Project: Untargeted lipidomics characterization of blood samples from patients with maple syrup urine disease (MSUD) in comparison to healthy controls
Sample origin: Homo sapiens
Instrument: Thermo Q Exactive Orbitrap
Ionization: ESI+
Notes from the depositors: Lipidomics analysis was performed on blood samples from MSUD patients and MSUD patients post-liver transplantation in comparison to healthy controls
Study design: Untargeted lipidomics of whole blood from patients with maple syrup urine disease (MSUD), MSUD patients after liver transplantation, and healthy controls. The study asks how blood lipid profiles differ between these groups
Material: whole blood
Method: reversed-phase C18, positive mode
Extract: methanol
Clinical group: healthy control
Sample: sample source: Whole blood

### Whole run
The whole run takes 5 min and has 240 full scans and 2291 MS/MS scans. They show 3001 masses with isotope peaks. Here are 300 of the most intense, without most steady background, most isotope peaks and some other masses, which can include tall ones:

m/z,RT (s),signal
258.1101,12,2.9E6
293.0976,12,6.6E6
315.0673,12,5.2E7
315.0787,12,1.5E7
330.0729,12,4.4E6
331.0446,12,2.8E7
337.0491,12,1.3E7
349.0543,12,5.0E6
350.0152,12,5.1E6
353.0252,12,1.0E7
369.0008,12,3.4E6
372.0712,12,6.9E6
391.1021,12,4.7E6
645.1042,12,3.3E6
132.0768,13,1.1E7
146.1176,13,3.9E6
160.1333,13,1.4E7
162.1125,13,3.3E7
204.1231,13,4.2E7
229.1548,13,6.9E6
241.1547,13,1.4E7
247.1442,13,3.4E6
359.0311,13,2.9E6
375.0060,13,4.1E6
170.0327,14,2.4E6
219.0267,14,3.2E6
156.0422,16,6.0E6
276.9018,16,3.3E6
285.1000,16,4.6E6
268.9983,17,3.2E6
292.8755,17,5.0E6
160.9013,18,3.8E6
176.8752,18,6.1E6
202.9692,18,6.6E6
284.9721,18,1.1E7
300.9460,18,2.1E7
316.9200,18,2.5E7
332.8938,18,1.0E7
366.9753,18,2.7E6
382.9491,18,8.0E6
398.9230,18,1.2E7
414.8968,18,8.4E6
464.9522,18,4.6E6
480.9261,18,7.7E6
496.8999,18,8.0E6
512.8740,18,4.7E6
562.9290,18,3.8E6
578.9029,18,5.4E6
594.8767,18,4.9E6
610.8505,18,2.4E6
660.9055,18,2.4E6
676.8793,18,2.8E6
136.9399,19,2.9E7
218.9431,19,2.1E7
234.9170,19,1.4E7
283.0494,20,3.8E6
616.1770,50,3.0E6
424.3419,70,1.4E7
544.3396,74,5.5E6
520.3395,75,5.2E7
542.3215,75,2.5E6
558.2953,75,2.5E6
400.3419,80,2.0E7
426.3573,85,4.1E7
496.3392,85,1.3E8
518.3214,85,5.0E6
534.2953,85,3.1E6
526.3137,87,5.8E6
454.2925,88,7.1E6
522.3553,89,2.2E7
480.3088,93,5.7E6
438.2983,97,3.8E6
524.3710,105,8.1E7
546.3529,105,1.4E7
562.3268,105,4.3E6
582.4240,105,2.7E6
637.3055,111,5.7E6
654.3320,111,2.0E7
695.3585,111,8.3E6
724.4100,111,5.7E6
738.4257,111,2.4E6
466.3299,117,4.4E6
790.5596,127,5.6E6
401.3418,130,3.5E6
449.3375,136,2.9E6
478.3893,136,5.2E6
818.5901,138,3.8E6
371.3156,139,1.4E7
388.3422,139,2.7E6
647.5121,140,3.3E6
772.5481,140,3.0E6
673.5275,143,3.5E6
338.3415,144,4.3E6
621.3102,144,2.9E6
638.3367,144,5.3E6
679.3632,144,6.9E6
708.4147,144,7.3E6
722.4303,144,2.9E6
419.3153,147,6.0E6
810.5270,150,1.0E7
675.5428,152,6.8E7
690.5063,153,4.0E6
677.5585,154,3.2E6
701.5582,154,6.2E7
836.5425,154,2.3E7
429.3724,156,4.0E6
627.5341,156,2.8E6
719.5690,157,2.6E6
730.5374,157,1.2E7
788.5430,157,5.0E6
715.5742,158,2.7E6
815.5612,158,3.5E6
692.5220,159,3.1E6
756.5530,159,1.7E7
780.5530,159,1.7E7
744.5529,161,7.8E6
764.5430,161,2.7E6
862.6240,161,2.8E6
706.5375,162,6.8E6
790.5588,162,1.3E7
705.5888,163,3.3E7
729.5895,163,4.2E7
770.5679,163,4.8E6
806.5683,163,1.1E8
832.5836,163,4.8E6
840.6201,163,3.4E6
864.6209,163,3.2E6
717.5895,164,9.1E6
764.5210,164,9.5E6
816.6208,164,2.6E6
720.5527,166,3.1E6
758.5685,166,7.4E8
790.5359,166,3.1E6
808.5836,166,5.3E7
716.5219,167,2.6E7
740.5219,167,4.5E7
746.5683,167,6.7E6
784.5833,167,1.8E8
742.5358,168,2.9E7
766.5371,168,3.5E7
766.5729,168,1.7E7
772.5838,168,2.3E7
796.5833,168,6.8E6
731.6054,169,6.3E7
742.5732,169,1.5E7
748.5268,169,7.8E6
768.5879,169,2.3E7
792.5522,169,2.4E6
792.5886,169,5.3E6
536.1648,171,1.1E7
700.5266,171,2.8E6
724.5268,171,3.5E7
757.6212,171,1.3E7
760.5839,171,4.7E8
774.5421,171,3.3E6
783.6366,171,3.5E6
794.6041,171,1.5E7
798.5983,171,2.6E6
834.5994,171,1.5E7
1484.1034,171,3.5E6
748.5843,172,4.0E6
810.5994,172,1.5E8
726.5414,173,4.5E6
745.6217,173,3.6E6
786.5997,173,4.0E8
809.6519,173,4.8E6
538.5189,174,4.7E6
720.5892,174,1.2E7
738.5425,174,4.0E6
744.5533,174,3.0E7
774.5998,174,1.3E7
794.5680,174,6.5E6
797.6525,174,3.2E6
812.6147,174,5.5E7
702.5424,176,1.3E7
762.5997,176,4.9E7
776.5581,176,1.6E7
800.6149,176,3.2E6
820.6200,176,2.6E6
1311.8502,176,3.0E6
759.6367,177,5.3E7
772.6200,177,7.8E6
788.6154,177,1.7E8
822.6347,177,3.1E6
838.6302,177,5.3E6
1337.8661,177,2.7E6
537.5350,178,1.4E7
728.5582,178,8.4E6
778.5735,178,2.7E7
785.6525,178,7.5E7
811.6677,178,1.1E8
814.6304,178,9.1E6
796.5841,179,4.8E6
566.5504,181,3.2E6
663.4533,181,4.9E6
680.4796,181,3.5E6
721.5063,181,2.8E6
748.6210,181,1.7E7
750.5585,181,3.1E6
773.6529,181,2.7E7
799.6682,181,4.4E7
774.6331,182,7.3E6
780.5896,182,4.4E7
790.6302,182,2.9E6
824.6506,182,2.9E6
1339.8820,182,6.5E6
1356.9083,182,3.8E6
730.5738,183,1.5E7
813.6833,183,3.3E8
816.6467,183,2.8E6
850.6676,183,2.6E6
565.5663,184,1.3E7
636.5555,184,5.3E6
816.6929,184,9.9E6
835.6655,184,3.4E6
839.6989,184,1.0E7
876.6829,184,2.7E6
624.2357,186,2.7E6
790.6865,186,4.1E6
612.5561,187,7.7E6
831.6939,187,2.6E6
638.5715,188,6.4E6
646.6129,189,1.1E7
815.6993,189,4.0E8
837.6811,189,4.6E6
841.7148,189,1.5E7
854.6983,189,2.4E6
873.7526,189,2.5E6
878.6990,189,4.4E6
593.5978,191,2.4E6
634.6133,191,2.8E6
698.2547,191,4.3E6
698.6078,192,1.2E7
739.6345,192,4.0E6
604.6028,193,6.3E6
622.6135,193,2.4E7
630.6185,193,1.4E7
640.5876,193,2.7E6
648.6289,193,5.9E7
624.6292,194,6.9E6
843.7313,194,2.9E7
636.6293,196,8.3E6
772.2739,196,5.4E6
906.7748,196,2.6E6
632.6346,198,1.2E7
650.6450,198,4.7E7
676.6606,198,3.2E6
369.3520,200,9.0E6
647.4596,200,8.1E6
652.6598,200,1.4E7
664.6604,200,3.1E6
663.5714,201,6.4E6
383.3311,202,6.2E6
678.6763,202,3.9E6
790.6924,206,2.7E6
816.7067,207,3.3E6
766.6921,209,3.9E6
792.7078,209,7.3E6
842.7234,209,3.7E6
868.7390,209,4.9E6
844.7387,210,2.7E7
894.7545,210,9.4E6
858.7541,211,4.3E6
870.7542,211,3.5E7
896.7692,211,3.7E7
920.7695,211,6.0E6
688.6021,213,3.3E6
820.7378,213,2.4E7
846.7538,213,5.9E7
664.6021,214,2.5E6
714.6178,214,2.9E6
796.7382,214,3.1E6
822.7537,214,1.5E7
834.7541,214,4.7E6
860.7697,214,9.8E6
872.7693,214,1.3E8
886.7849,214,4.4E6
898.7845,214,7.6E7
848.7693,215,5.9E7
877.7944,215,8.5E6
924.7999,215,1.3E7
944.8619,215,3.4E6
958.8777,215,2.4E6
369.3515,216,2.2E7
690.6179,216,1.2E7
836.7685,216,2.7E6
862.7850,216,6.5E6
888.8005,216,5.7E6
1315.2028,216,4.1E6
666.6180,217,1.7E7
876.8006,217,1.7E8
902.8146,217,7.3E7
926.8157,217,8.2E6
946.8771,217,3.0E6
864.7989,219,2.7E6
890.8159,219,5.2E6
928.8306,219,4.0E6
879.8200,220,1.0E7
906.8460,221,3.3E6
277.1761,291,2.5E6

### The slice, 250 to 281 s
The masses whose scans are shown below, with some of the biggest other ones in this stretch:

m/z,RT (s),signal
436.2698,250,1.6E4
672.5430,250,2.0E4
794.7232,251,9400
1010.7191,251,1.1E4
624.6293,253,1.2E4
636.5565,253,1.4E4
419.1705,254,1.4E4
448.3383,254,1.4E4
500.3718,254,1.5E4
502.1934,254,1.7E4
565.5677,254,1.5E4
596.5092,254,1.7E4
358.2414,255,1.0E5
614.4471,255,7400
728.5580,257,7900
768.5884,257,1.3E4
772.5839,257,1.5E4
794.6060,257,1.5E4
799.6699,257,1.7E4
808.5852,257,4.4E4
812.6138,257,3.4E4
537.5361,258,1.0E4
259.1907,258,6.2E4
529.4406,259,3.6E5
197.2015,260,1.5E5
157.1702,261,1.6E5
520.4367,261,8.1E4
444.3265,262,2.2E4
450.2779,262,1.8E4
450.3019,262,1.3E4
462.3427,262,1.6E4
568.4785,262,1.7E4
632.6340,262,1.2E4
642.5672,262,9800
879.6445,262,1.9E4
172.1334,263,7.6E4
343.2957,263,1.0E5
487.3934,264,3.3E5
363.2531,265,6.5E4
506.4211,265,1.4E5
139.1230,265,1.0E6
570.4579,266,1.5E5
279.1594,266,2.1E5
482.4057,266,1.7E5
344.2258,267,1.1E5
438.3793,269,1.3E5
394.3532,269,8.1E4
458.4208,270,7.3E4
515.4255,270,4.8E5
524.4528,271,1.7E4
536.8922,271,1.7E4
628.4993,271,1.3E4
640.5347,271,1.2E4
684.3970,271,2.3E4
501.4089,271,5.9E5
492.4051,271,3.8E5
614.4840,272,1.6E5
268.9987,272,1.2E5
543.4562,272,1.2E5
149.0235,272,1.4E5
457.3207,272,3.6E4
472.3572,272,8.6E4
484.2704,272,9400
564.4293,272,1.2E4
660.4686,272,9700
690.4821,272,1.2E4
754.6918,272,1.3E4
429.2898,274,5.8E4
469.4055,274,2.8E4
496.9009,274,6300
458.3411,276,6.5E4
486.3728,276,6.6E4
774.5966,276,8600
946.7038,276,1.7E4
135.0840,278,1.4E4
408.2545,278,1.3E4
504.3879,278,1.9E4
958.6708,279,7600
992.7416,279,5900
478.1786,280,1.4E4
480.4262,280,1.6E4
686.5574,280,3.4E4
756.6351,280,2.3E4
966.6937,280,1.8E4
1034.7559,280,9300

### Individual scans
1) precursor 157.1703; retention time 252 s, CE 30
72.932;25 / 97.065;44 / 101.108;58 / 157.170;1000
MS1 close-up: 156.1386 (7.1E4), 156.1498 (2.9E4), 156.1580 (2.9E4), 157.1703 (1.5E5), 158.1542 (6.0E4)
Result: Best ion formula, uncertain: C9H21N2+.

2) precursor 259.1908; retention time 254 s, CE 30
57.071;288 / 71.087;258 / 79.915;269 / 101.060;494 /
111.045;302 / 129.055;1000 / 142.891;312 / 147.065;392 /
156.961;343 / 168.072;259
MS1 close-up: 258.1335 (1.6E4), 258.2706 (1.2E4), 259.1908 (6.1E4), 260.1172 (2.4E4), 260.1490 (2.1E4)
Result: [M+H]+ of C14H26O4; probably Mono(2-ethylhexyl) adipate, CCCCC(CC)COC(=O)CCCCC(=O)O or a near isomer. Likely class: Fatty Acyls.
Peaks:
- 147.065: C6H11O4+
- 129.055: C6H9O3+
- 111.045: C6H7O2+
- 101.060: C5H9O2+
- 71.087: C5H11+
- 57.071: C4H9+
Ranked candidates for C14H26O4 [M+H]+:
- Mono(2-ethylhexyl) adipate, CCCCC(CC)COC(=O)CCCCC(=O)O (19%)
- Diisobutyl adipate, CC(C)COC(=O)CCCCC(=O)OCC(C)C (4%)
- none of these (77%)

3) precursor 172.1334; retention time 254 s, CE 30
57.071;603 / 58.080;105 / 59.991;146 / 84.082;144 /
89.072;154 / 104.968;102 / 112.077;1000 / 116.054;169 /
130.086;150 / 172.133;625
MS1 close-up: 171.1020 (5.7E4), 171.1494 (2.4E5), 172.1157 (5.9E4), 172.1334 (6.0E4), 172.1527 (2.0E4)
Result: Likely formula C9H17NO2 ([M+H]+, ion C9H18NO2+). The spectrum may be mixed.
Peaks:
- 172.133: C9H18NO2+ (precursor)
- 130.086: C6H12NO2+ (C3H6 lost)
- 112.077: C6H10NO+ (C3H8O lost)
- 84.082: C5H10N+ (C4H8O2 lost)
- 57.071: C4H9+

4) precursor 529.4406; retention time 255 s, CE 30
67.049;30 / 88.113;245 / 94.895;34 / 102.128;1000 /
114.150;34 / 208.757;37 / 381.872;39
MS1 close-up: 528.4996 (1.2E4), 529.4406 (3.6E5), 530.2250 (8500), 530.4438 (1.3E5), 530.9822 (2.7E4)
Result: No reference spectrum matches. Formula: undetermined.

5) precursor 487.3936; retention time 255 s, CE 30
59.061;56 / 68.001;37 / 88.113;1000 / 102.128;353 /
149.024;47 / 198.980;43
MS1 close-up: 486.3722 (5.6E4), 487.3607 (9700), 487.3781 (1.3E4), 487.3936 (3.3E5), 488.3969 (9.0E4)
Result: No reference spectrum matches. Candidate ion formulas, none certain: C27H55N2O3S+, score 0.49.

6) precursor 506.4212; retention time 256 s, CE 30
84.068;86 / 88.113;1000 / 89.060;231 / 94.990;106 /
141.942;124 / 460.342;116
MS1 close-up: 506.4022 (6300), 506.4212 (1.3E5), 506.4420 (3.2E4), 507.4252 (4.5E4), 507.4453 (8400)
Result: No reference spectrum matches. Candidate ion formulas, none certain: C31H56NO4+, score 0.57. Top candidate: [M+H]+ of C31H55NO4.

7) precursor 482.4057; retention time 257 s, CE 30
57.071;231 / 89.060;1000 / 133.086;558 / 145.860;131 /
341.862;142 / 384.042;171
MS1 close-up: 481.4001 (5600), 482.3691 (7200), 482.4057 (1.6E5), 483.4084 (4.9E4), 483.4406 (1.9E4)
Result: [M+NH4]+ of C25H52O7; a weak lead is CCCCCCCCCCCCCOCCOCCOCCOCCOCCOCCO or something close to it. Likely class: Organooxygen compounds.
Peaks:
- 57.071: C4H9+
Ranked candidates for C25H52O7 [M+NH4]+:
- CCCCCCCCCCCCCOCCOCCOCCOCCOCCOCCO (34%)
- CC(C)CCCCCCCCCCOCCOCCOCCOCCOCCOCCO (6%)
- none of these (60%)

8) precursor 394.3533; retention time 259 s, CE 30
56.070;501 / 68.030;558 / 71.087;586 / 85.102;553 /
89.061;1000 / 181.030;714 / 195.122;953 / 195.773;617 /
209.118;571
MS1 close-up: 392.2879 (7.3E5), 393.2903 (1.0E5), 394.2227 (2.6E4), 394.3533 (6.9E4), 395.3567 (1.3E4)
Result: The ion is C21H48NO5+. A better scan would help confirm this.

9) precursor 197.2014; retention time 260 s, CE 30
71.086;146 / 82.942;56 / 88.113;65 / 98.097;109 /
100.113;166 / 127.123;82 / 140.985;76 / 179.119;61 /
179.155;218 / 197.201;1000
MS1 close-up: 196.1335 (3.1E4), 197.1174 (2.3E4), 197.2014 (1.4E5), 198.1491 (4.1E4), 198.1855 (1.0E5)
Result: Best ion formula, uncertain: C12H25N2+. This spectrum alone may not be enough to confirm it.
Peaks:
- 197.201: C12H25N2+ (precursor)
- 127.123: C7H15N2+ (C5H10 lost)
- 100.113: C6H14N+ (C6H11N lost)
- 98.097: C6H12N+ (C6H13N lost)
- 88.113: C5H14N+
- 71.086: C5H11+

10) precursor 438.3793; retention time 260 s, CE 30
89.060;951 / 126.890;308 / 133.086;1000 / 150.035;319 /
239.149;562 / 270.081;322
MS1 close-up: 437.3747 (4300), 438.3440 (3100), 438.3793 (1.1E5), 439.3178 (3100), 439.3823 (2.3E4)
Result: Likely formula C23H48O6 ([M+NH4]+, ion C23H52NO6+).
Peaks:
- 239.149: C10H23O6+
Ranked candidates for C23H48O6 [M+NH4]+:
- 2-[2-[2-[2-(2-tridecoxyethoxy)ethoxy]ethoxy]ethoxy]ethanol, CCCCCCCCCCCCCOCCOCCOCCOCCOCCO (15%)
- CCCCCCCCCCCC(C)OCCOCCOCCOCCOCCO (in silico) (5%)
- none of these (80%)

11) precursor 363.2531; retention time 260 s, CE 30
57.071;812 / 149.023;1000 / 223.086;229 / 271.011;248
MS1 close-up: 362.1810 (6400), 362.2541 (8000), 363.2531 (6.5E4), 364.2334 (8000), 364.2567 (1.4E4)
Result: Likely formula C22H34O4 ([M+H]+, ion C22H35O4+). Likely class: Benzene and substituted derivatives.
Peaks:
- 149.023: C8H5O3+
- 57.071: C4H9+
Ranked candidates for C22H34O4 [M+H]+:
- Diisoheptyl phthalate, CC(C)CCCCOC(=O)c1ccccc1C(=O)OCCCCC(C)C (27%)
- Diheptyl phthalate, CCCCCCCOC(=O)c1ccccc1C(=O)OCCCCCCC (17%)
- none of these (56%)

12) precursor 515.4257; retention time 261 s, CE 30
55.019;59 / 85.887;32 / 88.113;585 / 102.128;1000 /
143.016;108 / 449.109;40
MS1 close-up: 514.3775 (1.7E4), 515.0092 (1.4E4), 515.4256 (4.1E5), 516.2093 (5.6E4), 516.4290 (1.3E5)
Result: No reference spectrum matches. Formula: undetermined.

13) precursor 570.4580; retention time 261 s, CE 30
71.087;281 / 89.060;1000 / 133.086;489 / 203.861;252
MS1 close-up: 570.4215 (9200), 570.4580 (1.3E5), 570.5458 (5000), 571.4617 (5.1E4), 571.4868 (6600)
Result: Likely formula C29H60O9 ([M+NH4]+, ion C29H64NO9+).
Peaks:
- 133.086: C6H13O3+
- 89.060: C4H9O2+
- 71.087: C5H11+
Ranked candidates for C29H60O9 [M+NH4]+:
- CCCCCCCCOCCOCCOCCOCCOCCOCCOCCOCCOCCCCC (12%)
- CCCCCCCCOCCOCCOCCOCCOCCOCCOCCOCCOCC(C)CC (4%)
- CCCCCCCCCCCCCOCCOCCOCCOCCOCCOCCOCCOCCO (4%)
- CC(C)CCCCCCCCCCOCCOCCOCCOCCOCCOCCOCCOCCO (4%)
- none of these (76%)

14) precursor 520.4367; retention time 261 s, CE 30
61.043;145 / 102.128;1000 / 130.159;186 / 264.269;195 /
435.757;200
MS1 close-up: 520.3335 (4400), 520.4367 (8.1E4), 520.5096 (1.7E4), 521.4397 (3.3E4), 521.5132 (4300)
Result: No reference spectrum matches. Candidate ion formulas, none certain: C32H58NO4+, score 0.20.

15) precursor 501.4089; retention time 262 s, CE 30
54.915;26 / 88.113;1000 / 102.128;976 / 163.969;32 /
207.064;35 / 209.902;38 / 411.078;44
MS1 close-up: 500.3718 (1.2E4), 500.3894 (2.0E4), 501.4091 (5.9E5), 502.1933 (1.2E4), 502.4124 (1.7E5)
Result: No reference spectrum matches. Candidate ion formulas, none certain: C28H57N2O3S+, score 0.62. Top candidate: [M+H]+ of C28H56N2O3S. Under C28H57N2O3S+: fragments: 102.128 C6H16N+, 88.113 C5H14N+.

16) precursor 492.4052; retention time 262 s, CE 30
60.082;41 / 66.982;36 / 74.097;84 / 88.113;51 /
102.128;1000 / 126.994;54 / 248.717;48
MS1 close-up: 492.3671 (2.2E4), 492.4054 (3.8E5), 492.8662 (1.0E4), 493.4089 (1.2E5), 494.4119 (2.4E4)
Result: Best ion formula, uncertain: C30H54NO4+.

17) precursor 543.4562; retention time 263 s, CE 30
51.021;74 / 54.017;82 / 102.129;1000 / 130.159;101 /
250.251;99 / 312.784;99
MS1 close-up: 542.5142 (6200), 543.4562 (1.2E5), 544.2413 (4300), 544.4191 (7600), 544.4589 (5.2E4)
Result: Best ion formula, uncertain: C27H63N2O8+. Another ion of the same compound would help confirm this.
Peaks:
- 130.159: C8H20N+
- 102.129: C6H16N+

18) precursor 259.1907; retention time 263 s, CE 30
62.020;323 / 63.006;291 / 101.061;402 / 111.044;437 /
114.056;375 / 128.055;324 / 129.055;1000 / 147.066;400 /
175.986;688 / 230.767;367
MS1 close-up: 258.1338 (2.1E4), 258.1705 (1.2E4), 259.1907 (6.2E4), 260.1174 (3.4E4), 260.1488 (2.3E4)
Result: The ion is C14H27O4+. A better scan would help confirm this. Some main peaks are unassigned, so the spectrum may be mixed.

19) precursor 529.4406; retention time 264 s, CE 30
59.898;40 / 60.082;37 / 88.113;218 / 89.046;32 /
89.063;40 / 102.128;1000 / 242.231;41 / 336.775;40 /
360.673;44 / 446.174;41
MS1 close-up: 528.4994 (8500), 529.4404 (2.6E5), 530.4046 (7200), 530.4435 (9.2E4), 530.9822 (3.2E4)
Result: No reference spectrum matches. Formula: undetermined.

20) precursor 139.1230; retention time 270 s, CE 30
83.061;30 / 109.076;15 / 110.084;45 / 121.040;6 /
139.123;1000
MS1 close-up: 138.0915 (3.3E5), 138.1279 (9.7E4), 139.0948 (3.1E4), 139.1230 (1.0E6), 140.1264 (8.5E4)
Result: Likely formula C8H14N2 ([M+H]+, ion C8H15N2+).
Peaks:
- 139.123: C8H15N2+ (precursor)
- 109.076: C6H9N2+ (C2H6 lost)
- 83.061: C4H7N2+ (C4H8 lost)

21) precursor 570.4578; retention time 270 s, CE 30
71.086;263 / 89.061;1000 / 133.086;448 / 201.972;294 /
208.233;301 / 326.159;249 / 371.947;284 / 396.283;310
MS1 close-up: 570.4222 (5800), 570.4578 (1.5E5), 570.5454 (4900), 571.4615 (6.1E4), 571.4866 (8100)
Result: Best ion formula, uncertain: C29H64NO9+.
Peaks:
- 133.086: C6H13O3+
- 89.061: C4H9O2+
- 71.086: C5H11+
Ranked candidates for C29H60O9 [M+NH4]+:
- CCCCCCCCOCCOCCOCCOCCOCCOCCOCCOCCOCCCCC (9%)
- CCCCCCCCCCCCCOCCOCCOCCOCCOCCOCCOCCOCCO (4%)
- none of these (87%)

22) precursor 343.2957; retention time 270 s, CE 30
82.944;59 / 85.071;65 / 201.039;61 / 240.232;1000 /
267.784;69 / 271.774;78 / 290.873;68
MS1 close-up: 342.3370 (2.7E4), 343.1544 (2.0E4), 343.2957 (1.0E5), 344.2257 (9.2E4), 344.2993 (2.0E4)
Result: The ion is C19H39N2O3+. A better scan would help confirm this.

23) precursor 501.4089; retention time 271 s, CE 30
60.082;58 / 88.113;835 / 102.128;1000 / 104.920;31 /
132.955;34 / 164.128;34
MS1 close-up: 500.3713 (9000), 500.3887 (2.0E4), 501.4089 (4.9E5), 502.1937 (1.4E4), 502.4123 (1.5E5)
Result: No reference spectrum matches. Candidate ion formulas, none certain: C28H57N2O3S+, score 0.32.

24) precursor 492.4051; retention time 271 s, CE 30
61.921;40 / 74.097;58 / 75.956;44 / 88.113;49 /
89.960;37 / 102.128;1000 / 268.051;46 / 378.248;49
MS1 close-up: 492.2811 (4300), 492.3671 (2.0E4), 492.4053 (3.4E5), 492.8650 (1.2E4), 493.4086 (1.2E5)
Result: Best ion formula, uncertain: C30H54NO4+.

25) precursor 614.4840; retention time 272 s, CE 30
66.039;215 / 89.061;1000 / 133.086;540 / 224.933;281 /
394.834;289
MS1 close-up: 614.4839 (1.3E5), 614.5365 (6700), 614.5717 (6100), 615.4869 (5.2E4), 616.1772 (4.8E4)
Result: [M+NH4]+ of C31H64O10; a weak lead is CCCCCCCCCCCCCOCCOCCOCCOCCOCCOCCOCCOCCOCCO or something close to it.
Peaks:
- 133.086: C6H13O3+
- 89.061: C4H9O2+
Ranked candidates for C31H64O10 [M+NH4]+:
- CCCCCCCCCCCCCOCCOCCOCCOCCOCCOCCOCCOCCOCCO (35%)
- none of these (65%)

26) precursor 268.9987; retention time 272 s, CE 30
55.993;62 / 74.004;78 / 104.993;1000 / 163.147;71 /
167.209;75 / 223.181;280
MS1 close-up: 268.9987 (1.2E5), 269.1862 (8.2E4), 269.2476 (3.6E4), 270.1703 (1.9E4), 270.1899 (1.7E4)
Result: Reads as salt cluster ion (C6H9O6Na4+). A better scan would help confirm this. The spectrum may be mixed.

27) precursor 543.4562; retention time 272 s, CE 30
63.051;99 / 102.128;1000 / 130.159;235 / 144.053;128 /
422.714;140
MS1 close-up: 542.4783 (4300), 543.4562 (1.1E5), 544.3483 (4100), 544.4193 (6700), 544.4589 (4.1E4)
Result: Best ion formula, uncertain: C27H63N2O8+. Another ion of the same compound would help confirm this.
Peaks:
- 130.159: C8H20N+
- 102.128: C6H16N+

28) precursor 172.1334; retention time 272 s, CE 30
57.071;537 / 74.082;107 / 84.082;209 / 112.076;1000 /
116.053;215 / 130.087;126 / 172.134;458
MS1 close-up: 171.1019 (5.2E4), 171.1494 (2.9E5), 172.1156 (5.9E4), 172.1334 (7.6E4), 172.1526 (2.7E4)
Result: Likely formula C9H17NO2 ([M+H]+, ion C9H18NO2+). The spectrum may be mixed.
Peaks:
- 172.134: C9H18NO2+ (precursor)
- 130.087: C6H12NO2+ (C3H6 lost)
- 112.076: C6H10NO+ (C3H8O lost)
- 84.082: C5H10N+ (C4H8O2 lost)
- 57.071: C4H9+

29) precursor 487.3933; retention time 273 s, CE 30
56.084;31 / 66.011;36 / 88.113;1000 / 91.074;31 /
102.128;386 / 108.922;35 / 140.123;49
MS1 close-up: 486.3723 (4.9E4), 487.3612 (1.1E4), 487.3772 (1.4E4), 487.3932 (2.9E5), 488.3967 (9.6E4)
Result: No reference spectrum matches. Candidate ion formulas, none certain: C27H55N2O3S+, score 0.18.

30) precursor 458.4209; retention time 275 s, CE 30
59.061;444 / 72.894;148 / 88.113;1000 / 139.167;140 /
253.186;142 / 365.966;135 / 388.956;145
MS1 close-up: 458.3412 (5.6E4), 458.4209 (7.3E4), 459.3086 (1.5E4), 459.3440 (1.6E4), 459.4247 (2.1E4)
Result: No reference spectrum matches. Formula: undetermined. The spectrum may be mixed.

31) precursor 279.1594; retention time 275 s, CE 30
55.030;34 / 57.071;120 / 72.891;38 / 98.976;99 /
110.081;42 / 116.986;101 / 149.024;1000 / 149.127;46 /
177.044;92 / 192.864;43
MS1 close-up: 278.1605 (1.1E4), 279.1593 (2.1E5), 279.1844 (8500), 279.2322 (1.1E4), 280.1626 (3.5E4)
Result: Likely formula C16H22O4 ([M+H]+, ion C16H23O4+). Likely class: Benzene and substituted derivatives.
Peaks:
- 149.024: C8H5O3+
- 57.071: C4H9+

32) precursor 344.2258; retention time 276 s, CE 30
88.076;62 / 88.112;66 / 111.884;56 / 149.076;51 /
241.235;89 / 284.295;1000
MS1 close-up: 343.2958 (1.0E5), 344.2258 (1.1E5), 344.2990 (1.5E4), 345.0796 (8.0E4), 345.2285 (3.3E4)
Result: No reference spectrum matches. Formula: undetermined.

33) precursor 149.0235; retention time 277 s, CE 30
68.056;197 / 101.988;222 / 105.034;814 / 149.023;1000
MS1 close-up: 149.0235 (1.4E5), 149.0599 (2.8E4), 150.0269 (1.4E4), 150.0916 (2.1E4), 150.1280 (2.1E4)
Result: Best ion formula, uncertain: C8H5O3+. Possibly formed in the source.
Peaks:
- 149.023: C8H5O3+ (precursor)
- 105.034: C7H5O+ (CO2 lost)

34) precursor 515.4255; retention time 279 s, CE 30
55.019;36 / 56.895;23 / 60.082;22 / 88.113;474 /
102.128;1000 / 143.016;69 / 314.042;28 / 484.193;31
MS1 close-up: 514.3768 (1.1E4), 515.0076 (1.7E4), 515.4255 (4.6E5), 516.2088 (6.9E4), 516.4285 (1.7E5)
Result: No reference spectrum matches. Formula: undetermined.

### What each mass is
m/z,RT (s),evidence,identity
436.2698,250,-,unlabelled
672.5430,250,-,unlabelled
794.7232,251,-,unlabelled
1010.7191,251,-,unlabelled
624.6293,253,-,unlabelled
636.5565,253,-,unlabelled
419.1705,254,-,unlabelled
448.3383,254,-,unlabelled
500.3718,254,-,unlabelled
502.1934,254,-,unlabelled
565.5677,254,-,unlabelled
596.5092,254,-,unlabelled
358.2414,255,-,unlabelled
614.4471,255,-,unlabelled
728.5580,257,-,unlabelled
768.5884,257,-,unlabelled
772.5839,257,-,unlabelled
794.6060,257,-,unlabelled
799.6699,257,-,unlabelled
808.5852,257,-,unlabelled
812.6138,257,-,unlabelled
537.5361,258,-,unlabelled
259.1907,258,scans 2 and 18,"likely Mono(2-ethylhexyl) adipate or an isomer, C14H26O4 [M+H]+, usually a lab contaminant"
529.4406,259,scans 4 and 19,unlabelled
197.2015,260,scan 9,tentatively C12H25N2+
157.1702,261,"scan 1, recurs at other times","tentatively C9H21N2+ (perhaps background, or a peak's tail)"
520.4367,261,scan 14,unlabelled
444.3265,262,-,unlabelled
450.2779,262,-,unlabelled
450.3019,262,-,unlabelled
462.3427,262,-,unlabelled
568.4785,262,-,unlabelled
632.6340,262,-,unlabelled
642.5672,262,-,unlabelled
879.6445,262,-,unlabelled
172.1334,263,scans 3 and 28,probably C9H17NO2 [M+H]+ (the spectrum may be mixed)
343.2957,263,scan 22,probably C19H39N2O3+
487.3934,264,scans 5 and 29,unlabelled
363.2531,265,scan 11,probably C22H34O4 [M+H]+
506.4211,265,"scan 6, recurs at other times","unlabelled (perhaps background, or a peak's tail)"
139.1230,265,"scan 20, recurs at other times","probably C8H14N2 [M+H]+ (perhaps background, or a peak's tail)"
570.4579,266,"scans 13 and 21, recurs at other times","probably C29H60O9 [M+NH4]+ (perhaps background, or a peak's tail)"
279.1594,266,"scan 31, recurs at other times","probably C16H22O4 [M+H]+ (perhaps background, or a peak's tail)"
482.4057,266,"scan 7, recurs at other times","tentatively CCCCCCCCCCCCCOCCOCCOCCOCCOCCOCCO or an isomer, C25H52O7 [M+NH4]+, usually a lab contaminant (perhaps background, or a peak's tail)"
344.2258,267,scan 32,unlabelled
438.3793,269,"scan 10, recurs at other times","probably C23H48O6 [M+NH4]+ (perhaps background, or a peak's tail)"
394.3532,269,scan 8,probably C21H48NO5+
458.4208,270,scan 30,unlabelled
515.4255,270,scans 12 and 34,unlabelled
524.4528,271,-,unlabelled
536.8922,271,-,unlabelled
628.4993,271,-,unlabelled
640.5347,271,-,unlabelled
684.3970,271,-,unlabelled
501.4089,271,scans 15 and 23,unlabelled
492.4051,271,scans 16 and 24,tentatively C30H54NO4+
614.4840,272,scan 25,"tentatively CCCCCCCCCCCCCOCCOCCOCCOCCOCCOCCOCCOCCOCCO or an isomer, C31H64O10 [M+NH4]+, usually a lab contaminant"
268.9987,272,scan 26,probably a salt cluster ion
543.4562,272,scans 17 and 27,tentatively C27H63N2O8+
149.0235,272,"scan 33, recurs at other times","tentatively C8H5O3+ (perhaps background, or a peak's tail)"
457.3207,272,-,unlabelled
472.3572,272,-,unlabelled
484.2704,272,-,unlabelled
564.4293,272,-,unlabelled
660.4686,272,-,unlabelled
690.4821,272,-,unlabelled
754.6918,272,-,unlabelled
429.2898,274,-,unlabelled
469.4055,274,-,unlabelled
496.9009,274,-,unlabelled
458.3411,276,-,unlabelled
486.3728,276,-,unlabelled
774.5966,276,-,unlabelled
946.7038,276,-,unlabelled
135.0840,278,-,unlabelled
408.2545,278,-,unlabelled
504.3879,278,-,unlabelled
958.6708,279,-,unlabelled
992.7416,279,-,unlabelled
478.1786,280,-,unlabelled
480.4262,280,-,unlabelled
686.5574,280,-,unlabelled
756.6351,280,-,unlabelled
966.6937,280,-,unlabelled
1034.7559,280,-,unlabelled